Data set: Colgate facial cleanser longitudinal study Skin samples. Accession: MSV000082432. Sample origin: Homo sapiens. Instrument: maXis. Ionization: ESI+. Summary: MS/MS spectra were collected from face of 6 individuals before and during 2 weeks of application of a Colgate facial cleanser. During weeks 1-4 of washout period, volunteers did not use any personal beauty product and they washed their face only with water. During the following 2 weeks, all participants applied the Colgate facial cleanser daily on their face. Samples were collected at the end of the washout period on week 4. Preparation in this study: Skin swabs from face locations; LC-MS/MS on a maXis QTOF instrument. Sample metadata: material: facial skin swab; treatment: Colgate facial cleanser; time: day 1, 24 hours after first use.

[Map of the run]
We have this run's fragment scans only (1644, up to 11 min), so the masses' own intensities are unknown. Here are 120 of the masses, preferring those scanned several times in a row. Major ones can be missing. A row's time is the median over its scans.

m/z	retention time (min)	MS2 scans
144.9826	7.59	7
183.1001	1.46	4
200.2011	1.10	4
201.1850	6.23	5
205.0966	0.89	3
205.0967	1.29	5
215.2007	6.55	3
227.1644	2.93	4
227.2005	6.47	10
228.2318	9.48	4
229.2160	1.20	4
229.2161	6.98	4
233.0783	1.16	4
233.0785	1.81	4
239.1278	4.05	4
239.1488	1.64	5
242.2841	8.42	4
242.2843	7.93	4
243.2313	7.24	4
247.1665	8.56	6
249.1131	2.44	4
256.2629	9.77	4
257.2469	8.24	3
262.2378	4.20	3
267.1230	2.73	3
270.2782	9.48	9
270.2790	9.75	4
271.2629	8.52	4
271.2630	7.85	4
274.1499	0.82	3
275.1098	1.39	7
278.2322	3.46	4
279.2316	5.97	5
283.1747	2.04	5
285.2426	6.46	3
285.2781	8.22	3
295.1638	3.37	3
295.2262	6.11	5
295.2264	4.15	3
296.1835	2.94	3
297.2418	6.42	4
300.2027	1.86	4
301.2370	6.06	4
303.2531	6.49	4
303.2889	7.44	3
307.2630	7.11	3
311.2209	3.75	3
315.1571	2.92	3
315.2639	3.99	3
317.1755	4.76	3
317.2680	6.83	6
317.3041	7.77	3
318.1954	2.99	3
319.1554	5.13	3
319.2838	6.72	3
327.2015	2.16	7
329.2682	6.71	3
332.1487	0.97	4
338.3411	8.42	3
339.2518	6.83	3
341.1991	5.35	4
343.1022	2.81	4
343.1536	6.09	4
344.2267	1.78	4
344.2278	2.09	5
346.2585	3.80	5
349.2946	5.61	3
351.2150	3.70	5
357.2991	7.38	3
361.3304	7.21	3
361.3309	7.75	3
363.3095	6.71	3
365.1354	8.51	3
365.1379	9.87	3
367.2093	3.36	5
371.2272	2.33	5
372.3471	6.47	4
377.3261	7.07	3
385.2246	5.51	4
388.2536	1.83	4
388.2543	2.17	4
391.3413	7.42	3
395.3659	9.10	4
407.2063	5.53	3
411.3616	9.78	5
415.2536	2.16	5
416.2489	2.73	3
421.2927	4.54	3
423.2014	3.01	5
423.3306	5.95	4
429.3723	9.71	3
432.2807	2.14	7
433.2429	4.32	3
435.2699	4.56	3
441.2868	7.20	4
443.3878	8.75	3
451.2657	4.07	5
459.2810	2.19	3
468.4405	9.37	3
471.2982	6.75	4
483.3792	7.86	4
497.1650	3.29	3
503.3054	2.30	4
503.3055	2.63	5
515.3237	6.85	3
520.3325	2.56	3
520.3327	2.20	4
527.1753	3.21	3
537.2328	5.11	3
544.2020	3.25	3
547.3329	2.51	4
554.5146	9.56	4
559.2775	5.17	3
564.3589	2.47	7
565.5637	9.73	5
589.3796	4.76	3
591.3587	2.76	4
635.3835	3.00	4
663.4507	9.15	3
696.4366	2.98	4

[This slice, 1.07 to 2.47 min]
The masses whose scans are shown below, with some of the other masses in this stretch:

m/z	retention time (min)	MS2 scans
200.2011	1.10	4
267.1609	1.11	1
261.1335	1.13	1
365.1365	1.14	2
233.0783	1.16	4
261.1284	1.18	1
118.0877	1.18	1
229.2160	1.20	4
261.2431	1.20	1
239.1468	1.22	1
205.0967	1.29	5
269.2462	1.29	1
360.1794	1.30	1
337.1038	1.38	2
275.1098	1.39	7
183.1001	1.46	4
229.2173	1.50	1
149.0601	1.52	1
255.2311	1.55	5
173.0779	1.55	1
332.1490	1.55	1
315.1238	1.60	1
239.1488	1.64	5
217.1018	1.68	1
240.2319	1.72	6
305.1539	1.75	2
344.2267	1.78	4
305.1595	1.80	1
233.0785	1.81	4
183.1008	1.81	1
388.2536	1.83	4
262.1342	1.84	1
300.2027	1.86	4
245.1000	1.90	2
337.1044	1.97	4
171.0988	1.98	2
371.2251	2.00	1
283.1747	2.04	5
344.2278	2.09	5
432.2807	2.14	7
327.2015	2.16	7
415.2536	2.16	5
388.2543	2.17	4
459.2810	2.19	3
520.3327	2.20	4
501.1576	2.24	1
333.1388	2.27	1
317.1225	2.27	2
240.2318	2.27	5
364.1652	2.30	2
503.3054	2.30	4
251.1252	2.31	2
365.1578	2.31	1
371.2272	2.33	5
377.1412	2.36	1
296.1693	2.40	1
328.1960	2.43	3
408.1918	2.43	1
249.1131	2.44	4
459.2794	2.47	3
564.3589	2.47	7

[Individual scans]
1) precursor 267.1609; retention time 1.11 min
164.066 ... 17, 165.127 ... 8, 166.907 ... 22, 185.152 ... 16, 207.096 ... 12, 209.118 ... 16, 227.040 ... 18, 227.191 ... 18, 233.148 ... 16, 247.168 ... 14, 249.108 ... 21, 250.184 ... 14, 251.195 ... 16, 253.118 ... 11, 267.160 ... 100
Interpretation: Ion formula probably C15H23O4+. This scan alone may not settle the call. Some main peaks are unassigned, so the spectrum may be mixed.

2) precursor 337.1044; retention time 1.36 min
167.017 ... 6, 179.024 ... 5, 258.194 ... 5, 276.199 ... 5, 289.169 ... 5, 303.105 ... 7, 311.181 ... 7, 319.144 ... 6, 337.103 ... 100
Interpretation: Ion formula probably C18H18NaO5+. Another ion of the same compound would help confirm this.

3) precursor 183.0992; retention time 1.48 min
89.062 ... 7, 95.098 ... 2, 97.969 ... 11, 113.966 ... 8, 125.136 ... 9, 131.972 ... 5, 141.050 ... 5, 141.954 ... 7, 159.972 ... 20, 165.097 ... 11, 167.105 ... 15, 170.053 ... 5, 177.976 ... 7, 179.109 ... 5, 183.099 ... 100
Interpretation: Likely inorganic or metal-containing ion. This scan alone may not settle the call.

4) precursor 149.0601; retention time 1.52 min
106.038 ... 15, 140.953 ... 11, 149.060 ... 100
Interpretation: Ion formula probably C9H9O2+. Possibly formed in the source.

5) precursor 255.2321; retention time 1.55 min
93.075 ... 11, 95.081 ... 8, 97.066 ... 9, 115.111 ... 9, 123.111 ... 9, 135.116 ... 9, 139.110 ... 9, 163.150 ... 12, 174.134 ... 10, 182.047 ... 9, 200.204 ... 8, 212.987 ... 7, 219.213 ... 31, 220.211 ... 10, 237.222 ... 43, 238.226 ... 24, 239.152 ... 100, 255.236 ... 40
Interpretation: Likely formula C16H30O2 ([M+H]+, ion C16H31O2+). Some main peaks are unassigned, so the spectrum may be mixed.

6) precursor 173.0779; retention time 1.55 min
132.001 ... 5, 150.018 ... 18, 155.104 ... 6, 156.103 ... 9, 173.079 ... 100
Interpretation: Ion formula probably C6H14NaO4+. This scan alone may not settle the call.

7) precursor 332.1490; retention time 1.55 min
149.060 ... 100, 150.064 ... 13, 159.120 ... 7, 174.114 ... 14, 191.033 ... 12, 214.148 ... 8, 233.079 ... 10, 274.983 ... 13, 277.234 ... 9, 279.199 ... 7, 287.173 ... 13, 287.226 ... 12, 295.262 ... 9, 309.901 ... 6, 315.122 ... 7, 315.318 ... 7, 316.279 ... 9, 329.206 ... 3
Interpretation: Ion formula probably C18H22NO5+.
Fragment ions:
149.060 = C9H9O2+ loss of C9H13NO3
174.114 = C8H16NO3+ loss of C10H6O2
315.122 = C18H19O5+ loss of NH3

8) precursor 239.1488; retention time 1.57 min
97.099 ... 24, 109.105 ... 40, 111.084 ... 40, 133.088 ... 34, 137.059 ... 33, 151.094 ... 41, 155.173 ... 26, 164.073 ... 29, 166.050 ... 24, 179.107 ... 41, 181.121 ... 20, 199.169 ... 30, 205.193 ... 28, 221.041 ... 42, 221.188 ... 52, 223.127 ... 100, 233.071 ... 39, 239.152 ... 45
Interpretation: Ion formula probably C10H23O6+. This scan alone may not settle the call. Some main peaks are unassigned, so the spectrum may be mixed.

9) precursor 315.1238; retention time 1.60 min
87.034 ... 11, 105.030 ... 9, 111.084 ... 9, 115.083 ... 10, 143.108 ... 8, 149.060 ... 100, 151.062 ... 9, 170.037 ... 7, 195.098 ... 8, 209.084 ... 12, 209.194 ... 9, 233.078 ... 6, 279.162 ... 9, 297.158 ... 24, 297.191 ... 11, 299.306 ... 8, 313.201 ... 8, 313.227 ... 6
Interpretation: Likely formula C18H18O5 ([M+H]+, ion C18H19O5+). This scan alone may not settle the call.
Possible structures for C18H18O5 [M+H]+ (probability):
Diethylene glycol dibenzoate, O=C(OCCOCCOC(=O)c1ccccc1)c1ccccc1 (24%)
something else (76%)
Fragment ions:
149.060 = C9H9O2+ loss of C9H10O3

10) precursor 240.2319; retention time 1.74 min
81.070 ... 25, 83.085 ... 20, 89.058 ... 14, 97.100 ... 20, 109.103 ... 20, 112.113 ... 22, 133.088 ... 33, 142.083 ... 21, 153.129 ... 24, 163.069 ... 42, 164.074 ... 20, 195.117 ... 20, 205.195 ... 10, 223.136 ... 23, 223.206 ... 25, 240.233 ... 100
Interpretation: Likely formula C15H29NO ([M+H]+, ion C15H30NO+).

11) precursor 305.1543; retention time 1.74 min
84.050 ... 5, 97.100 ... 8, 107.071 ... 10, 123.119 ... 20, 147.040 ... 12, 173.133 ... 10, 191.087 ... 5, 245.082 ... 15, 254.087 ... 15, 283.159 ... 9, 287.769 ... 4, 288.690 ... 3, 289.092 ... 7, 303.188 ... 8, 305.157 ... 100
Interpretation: Low-mass fragments fit 173.133 C13H17+, 107.071 C4H11O3+.

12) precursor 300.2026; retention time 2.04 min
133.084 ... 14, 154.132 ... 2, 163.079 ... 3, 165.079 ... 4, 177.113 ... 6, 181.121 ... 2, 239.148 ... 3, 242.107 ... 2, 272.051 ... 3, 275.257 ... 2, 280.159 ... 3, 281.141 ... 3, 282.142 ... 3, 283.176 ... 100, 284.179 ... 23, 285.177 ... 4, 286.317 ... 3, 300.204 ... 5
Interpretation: Not annotated.

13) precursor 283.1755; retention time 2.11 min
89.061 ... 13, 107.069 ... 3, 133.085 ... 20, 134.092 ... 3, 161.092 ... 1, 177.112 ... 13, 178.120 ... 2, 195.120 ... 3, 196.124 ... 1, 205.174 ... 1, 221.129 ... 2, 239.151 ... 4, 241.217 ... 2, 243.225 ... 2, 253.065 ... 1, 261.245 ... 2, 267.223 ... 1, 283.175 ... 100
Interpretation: C12H26O7, seen as [M+H]+; assigned to Hexaethylene glycol, OCCOCCOCCOCCOCCOCCO. Likely class: Organooxygen compounds.
Possible structures for C12H26O7 [M+H]+ (probability):
Hexaethylene glycol, OCCOCCOCCOCCOCCOCCO (91%)
something else (9%)
Fragment ions:
89.061 = C4H9O2+ (piece *CCOCCO)
107.069 = C4H11O3+ (piece *OCCOCCO)
133.085 = C6H13O3+ (piece *CCOCCOCCO)
177.112 = C8H17O4+ (piece *CCOCCOCCOCCO)
239.151 = C10H23O6+ loss of C2H4O
283.175 = precursor

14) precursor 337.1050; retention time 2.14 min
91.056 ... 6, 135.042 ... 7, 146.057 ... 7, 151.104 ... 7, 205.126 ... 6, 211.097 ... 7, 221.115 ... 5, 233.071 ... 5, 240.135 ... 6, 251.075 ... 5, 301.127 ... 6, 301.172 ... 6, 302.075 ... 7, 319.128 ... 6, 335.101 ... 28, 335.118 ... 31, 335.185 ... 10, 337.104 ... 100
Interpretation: Ion formula probably C18H18NaO5+. Another ion of the same compound would help confirm this.

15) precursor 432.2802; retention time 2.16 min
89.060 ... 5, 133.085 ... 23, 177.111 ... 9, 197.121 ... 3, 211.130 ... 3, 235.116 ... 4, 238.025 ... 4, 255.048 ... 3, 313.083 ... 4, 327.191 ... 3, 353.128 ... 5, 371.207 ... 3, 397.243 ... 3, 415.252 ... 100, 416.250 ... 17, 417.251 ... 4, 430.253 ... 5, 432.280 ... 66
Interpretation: Ion formula probably C18H42NO10+. Another ion of the same compound would help confirm this.

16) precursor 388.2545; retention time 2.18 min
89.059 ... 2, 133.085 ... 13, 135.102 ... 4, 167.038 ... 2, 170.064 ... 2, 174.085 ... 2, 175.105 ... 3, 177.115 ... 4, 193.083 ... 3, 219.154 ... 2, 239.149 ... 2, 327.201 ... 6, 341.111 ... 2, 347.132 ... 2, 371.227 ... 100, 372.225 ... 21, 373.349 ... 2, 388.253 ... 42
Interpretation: Composition C16H38NO9+; not identified further. Likely class: Organooxygen compounds.
Fragment ions:
327.201 = C14H31O8+ loss of C2H7NO
371.227 = C16H35O9+ loss of NH3
372.225 = C15H34NO9+ loss of CH4
388.253 = precursor

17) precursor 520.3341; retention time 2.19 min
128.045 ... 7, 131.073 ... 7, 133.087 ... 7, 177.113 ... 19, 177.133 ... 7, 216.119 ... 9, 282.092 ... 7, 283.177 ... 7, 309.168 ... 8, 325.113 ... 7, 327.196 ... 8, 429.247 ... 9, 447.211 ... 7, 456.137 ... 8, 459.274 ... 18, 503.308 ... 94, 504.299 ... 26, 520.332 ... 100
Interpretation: Likely undecaethylene glycol, OCCOCCOCCOCCOCCOCCOCCOCCOCCOCCOCCO (C22H46O12, [M+NH4]+). This scan alone may not settle the call.
Possible structures for C22H46O12 [M+NH4]+ (probability):
undecaethylene glycol, OCCOCCOCCOCCOCCOCCOCCOCCOCCOCCOCCO (77%)
something else (23%)
Fragment ions:
133.087 = C6H13O3+ (piece *CCOCCOCCO)
177.113 = C8H17O4+ (piece *CCOCCOCCOCCO)
283.177 = C12H27O7+ (piece *OCCOCCOCCOCCOCCOCCO)
503.308 = C22H47O12+ loss of NH3
520.332 = precursor

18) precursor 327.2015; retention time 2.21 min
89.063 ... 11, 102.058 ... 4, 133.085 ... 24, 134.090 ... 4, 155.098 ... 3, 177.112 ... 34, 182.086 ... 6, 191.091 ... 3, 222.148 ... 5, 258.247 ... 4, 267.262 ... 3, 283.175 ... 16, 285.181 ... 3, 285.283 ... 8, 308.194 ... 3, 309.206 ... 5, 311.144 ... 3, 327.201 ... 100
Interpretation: Composition C14H31O8+; not identified further. Likely class: Organooxygen compounds. Possibly formed in the source.
Fragment ions:
133.085 = C6H13O3+ loss of C8H18O5
177.112 = C8H17O4+ loss of C6H14O4
283.175 = C12H27O7+ loss of C2H4O
327.201 = precursor

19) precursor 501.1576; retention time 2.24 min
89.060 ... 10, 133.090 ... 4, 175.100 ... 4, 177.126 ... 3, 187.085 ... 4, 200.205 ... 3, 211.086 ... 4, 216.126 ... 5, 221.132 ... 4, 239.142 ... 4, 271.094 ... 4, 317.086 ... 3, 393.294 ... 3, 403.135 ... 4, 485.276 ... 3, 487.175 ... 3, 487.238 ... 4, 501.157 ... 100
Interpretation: Ion formula probably C20H30NaO13+. This scan alone may not settle the call.

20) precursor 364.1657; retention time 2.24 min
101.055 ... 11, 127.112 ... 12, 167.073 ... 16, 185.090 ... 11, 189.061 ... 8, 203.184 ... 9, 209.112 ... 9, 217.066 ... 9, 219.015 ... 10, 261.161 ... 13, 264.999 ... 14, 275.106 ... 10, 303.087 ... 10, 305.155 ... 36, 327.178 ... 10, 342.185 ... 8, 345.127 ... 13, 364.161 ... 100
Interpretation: Ion formula probably C21H22N3O3+. This scan alone may not settle the call.

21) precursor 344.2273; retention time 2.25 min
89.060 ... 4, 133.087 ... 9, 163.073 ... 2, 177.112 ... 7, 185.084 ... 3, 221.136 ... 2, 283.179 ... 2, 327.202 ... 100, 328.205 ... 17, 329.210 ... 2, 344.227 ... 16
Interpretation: C14H30O8, seen as [M+NH4]+; assigned to heptaethylene glycol, OCCOCCOCCOCCOCCOCCOCCO. Likely class: Organooxygen compounds.
Possible structures for C14H30O8 [M+NH4]+ (probability):
heptaethylene glycol, OCCOCCOCCOCCOCCOCCOCCO (97%)
something else (3%)
Fragment ions:
89.060 = C4H9O2+ (piece *CCOCCO)
133.087 = C6H13O3+ (piece *CCOCCOCCO)
177.112 = C8H17O4+ (piece *CCOCCOCCOCCO)
327.202 = C14H31O8+ loss of NH3
344.227 = precursor

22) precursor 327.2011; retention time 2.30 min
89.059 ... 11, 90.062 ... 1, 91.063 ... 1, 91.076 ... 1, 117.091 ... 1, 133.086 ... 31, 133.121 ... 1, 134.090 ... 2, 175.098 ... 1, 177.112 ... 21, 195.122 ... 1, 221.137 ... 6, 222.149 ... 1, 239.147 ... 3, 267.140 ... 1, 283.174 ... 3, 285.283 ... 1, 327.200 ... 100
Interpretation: Comes out with scan 21, and the two masses fit one molecule, C14H30O8, as [M+NH4]+ there and [M+H]+ here. C14H30O8, seen as [M+H]+; assigned to heptaethylene glycol, OCCOCCOCCOCCOCCOCCOCCO. Likely class: Organooxygen compounds.
Possible structures for C14H30O8 [M+H]+ (probability):
heptaethylene glycol, OCCOCCOCCOCCOCCOCCOCCO (95%)
something else (5%)
Fragment ions:
89.059 = C4H9O2+ (piece *CCOCCO)
133.086 = C6H13O3+ (piece *CCOCCOCCO)
177.112 = C8H17O4+ (piece *CCOCCOCCOCCO)
327.200 = precursor

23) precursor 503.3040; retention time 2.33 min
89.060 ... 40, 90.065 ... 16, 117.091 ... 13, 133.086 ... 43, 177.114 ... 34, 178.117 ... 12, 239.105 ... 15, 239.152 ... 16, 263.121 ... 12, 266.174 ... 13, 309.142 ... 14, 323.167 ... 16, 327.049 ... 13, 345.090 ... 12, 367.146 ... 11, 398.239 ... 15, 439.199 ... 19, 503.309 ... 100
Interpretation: Likely undecaethylene glycol, OCCOCCOCCOCCOCCOCCOCCOCCOCCOCCOCCO (C22H46O12, [M+H]+).

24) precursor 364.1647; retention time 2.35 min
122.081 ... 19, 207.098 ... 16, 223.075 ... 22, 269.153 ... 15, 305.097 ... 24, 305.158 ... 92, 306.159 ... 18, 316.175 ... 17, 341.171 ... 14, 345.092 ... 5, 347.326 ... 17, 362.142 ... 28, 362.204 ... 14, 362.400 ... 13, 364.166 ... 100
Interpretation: Likely formula C21H21N3O3 ([M+H]+, ion C21H22N3O3+).

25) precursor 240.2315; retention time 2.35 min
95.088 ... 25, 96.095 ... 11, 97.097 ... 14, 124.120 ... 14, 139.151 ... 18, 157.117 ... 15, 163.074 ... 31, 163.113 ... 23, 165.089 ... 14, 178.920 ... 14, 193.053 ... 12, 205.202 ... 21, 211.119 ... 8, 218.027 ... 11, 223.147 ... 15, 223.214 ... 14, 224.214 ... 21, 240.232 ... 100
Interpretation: Ion formula probably C15H30NO+. This scan alone may not settle the call. Some main peaks are unassigned, so the spectrum may be mixed.

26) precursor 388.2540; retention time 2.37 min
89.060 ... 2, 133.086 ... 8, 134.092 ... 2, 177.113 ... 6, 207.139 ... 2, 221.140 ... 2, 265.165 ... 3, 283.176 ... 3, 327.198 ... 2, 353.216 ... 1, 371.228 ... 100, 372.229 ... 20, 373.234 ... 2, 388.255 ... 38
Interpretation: Likely Octaethylene glycol, OCCOCCOCCOCCOCCOCCOCCOCCO (C16H34O9, [M+NH4]+). Likely class: Organooxygen compounds.
Possible structures for C16H34O9 [M+NH4]+ (probability):
Octaethylene glycol, OCCOCCOCCOCCOCCOCCOCCOCCO (89%)
something else (11%)
Fragment ions:
133.086 = C6H13O3+ (piece *CCOCCOCCO)
177.113 = C8H17O4+ (piece *CCOCCOCCOCCO)
371.228 = C16H35O9+ loss of NH3
388.255 = precursor

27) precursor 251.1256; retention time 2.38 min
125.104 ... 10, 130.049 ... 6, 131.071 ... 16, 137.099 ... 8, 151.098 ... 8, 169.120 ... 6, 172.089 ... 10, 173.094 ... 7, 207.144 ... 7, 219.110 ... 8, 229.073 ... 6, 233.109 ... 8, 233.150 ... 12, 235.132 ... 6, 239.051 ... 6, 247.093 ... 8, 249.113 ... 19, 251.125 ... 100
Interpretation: Ion formula probably C12H20NaO4+. This scan alone may not settle the call.

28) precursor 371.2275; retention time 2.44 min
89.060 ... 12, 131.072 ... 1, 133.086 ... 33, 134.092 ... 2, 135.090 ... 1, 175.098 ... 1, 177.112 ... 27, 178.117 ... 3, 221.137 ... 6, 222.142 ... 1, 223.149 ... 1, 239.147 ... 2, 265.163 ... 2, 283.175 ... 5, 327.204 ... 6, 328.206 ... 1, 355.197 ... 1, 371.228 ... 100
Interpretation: Composition C16H35O9+; not identified further. Likely class: Organooxygen compounds. Possibly formed in the source.
Fragment ions:
89.060 = C4H9O2+
133.086 = C6H13O3+
177.112 = C8H17O4+ loss of C8H18O5
265.163 = C12H25O6+ loss of C4H10O3
283.175 = C12H27O7+ loss of C4H8O2
327.204 = C14H31O8+ loss of C2H4O
371.228 = precursor

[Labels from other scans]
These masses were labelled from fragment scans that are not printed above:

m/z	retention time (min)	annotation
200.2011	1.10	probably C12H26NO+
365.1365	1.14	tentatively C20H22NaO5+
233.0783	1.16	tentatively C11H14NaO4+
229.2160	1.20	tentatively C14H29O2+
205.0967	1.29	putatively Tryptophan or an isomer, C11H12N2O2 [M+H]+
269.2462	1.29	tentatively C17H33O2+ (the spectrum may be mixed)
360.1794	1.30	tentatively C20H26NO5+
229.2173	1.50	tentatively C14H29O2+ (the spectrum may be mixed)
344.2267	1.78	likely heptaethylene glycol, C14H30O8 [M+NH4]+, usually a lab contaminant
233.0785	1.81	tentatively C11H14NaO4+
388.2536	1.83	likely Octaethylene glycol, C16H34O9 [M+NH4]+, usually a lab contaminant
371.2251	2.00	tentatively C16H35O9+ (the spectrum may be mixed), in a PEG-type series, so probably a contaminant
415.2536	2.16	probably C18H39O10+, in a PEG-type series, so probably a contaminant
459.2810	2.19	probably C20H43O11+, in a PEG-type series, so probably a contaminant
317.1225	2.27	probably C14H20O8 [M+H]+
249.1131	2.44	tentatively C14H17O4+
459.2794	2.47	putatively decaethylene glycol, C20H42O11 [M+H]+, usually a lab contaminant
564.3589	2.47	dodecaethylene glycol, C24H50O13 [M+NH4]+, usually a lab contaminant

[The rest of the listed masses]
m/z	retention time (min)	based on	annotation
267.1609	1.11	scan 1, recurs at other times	tentatively C15H23O4+ (the spectrum may be mixed) (perhaps background, or a peak's tail)
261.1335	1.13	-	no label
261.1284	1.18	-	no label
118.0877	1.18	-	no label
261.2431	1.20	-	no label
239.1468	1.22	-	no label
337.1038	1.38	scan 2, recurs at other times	tentatively C18H18NaO5+ (perhaps background, or a peak's tail)
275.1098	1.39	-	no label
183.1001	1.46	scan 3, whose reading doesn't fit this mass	no label
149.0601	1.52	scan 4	tentatively C9H9O2+
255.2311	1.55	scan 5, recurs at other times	probably C16H30O2 [M+H]+ (the spectrum may be mixed) (perhaps background, or a peak's tail)
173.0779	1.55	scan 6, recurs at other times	tentatively C6H14NaO4+ (perhaps background, or a peak's tail)
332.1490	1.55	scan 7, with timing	probably [M+NH4]+ of the molecule that gives 315.1238 (C18H18O5)
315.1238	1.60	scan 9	probably C18H18O5 [M+H]+
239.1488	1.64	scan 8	tentatively C10H23O6+ (the spectrum may be mixed)
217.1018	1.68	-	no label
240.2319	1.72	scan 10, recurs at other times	probably C15H29NO [M+H]+ (perhaps background, or a peak's tail)
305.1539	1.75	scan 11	no label
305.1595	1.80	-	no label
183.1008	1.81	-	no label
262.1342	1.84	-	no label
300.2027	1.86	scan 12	no label
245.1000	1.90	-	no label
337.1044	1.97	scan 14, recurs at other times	tentatively C18H18NaO5+ (perhaps background, or a peak's tail)
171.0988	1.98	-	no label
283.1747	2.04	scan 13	Hexaethylene glycol, C12H26O7 [M+H]+, usually a lab contaminant
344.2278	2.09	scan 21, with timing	probably [M+NH4]+ of the molecule that gives 327.2015 (heptaethylene glycol), usually a lab contaminant
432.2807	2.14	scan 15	tentatively C18H42NO10+
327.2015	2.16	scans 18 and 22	heptaethylene glycol, C14H30O8 [M+H]+, usually a lab contaminant
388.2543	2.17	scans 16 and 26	likely Octaethylene glycol, C16H34O9 [M+NH4]+, usually a lab contaminant
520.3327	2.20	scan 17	likely undecaethylene glycol, C22H46O12 [M+NH4]+, usually a lab contaminant
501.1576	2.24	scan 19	tentatively C20H30NaO13+
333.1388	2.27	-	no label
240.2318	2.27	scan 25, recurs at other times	tentatively C15H30NO+ (the spectrum may be mixed) (perhaps background, or a peak's tail)
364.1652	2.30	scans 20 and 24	probably C21H21N3O3 [M+H]+
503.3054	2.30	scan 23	likely undecaethylene glycol, C22H46O12 [M+H]+, usually a lab contaminant
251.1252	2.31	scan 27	tentatively C12H20NaO4+
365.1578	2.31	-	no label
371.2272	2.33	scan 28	C16H35O9+, in a PEG-type series, so probably a contaminant
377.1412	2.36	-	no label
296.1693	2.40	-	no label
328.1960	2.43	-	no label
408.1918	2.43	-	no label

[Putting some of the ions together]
- At 1.60 min, 2 masses probably come from one molecule, C18H18O5: 315.1238 [M+H]+ and 332.1490 [M+NH4]+.
- At 2.16 min, 2 masses probably come from one molecule, heptaethylene glycol (C14H30O8), usually a lab contaminant: 327.2015 [M+H]+ and 344.2278 [M+NH4]+.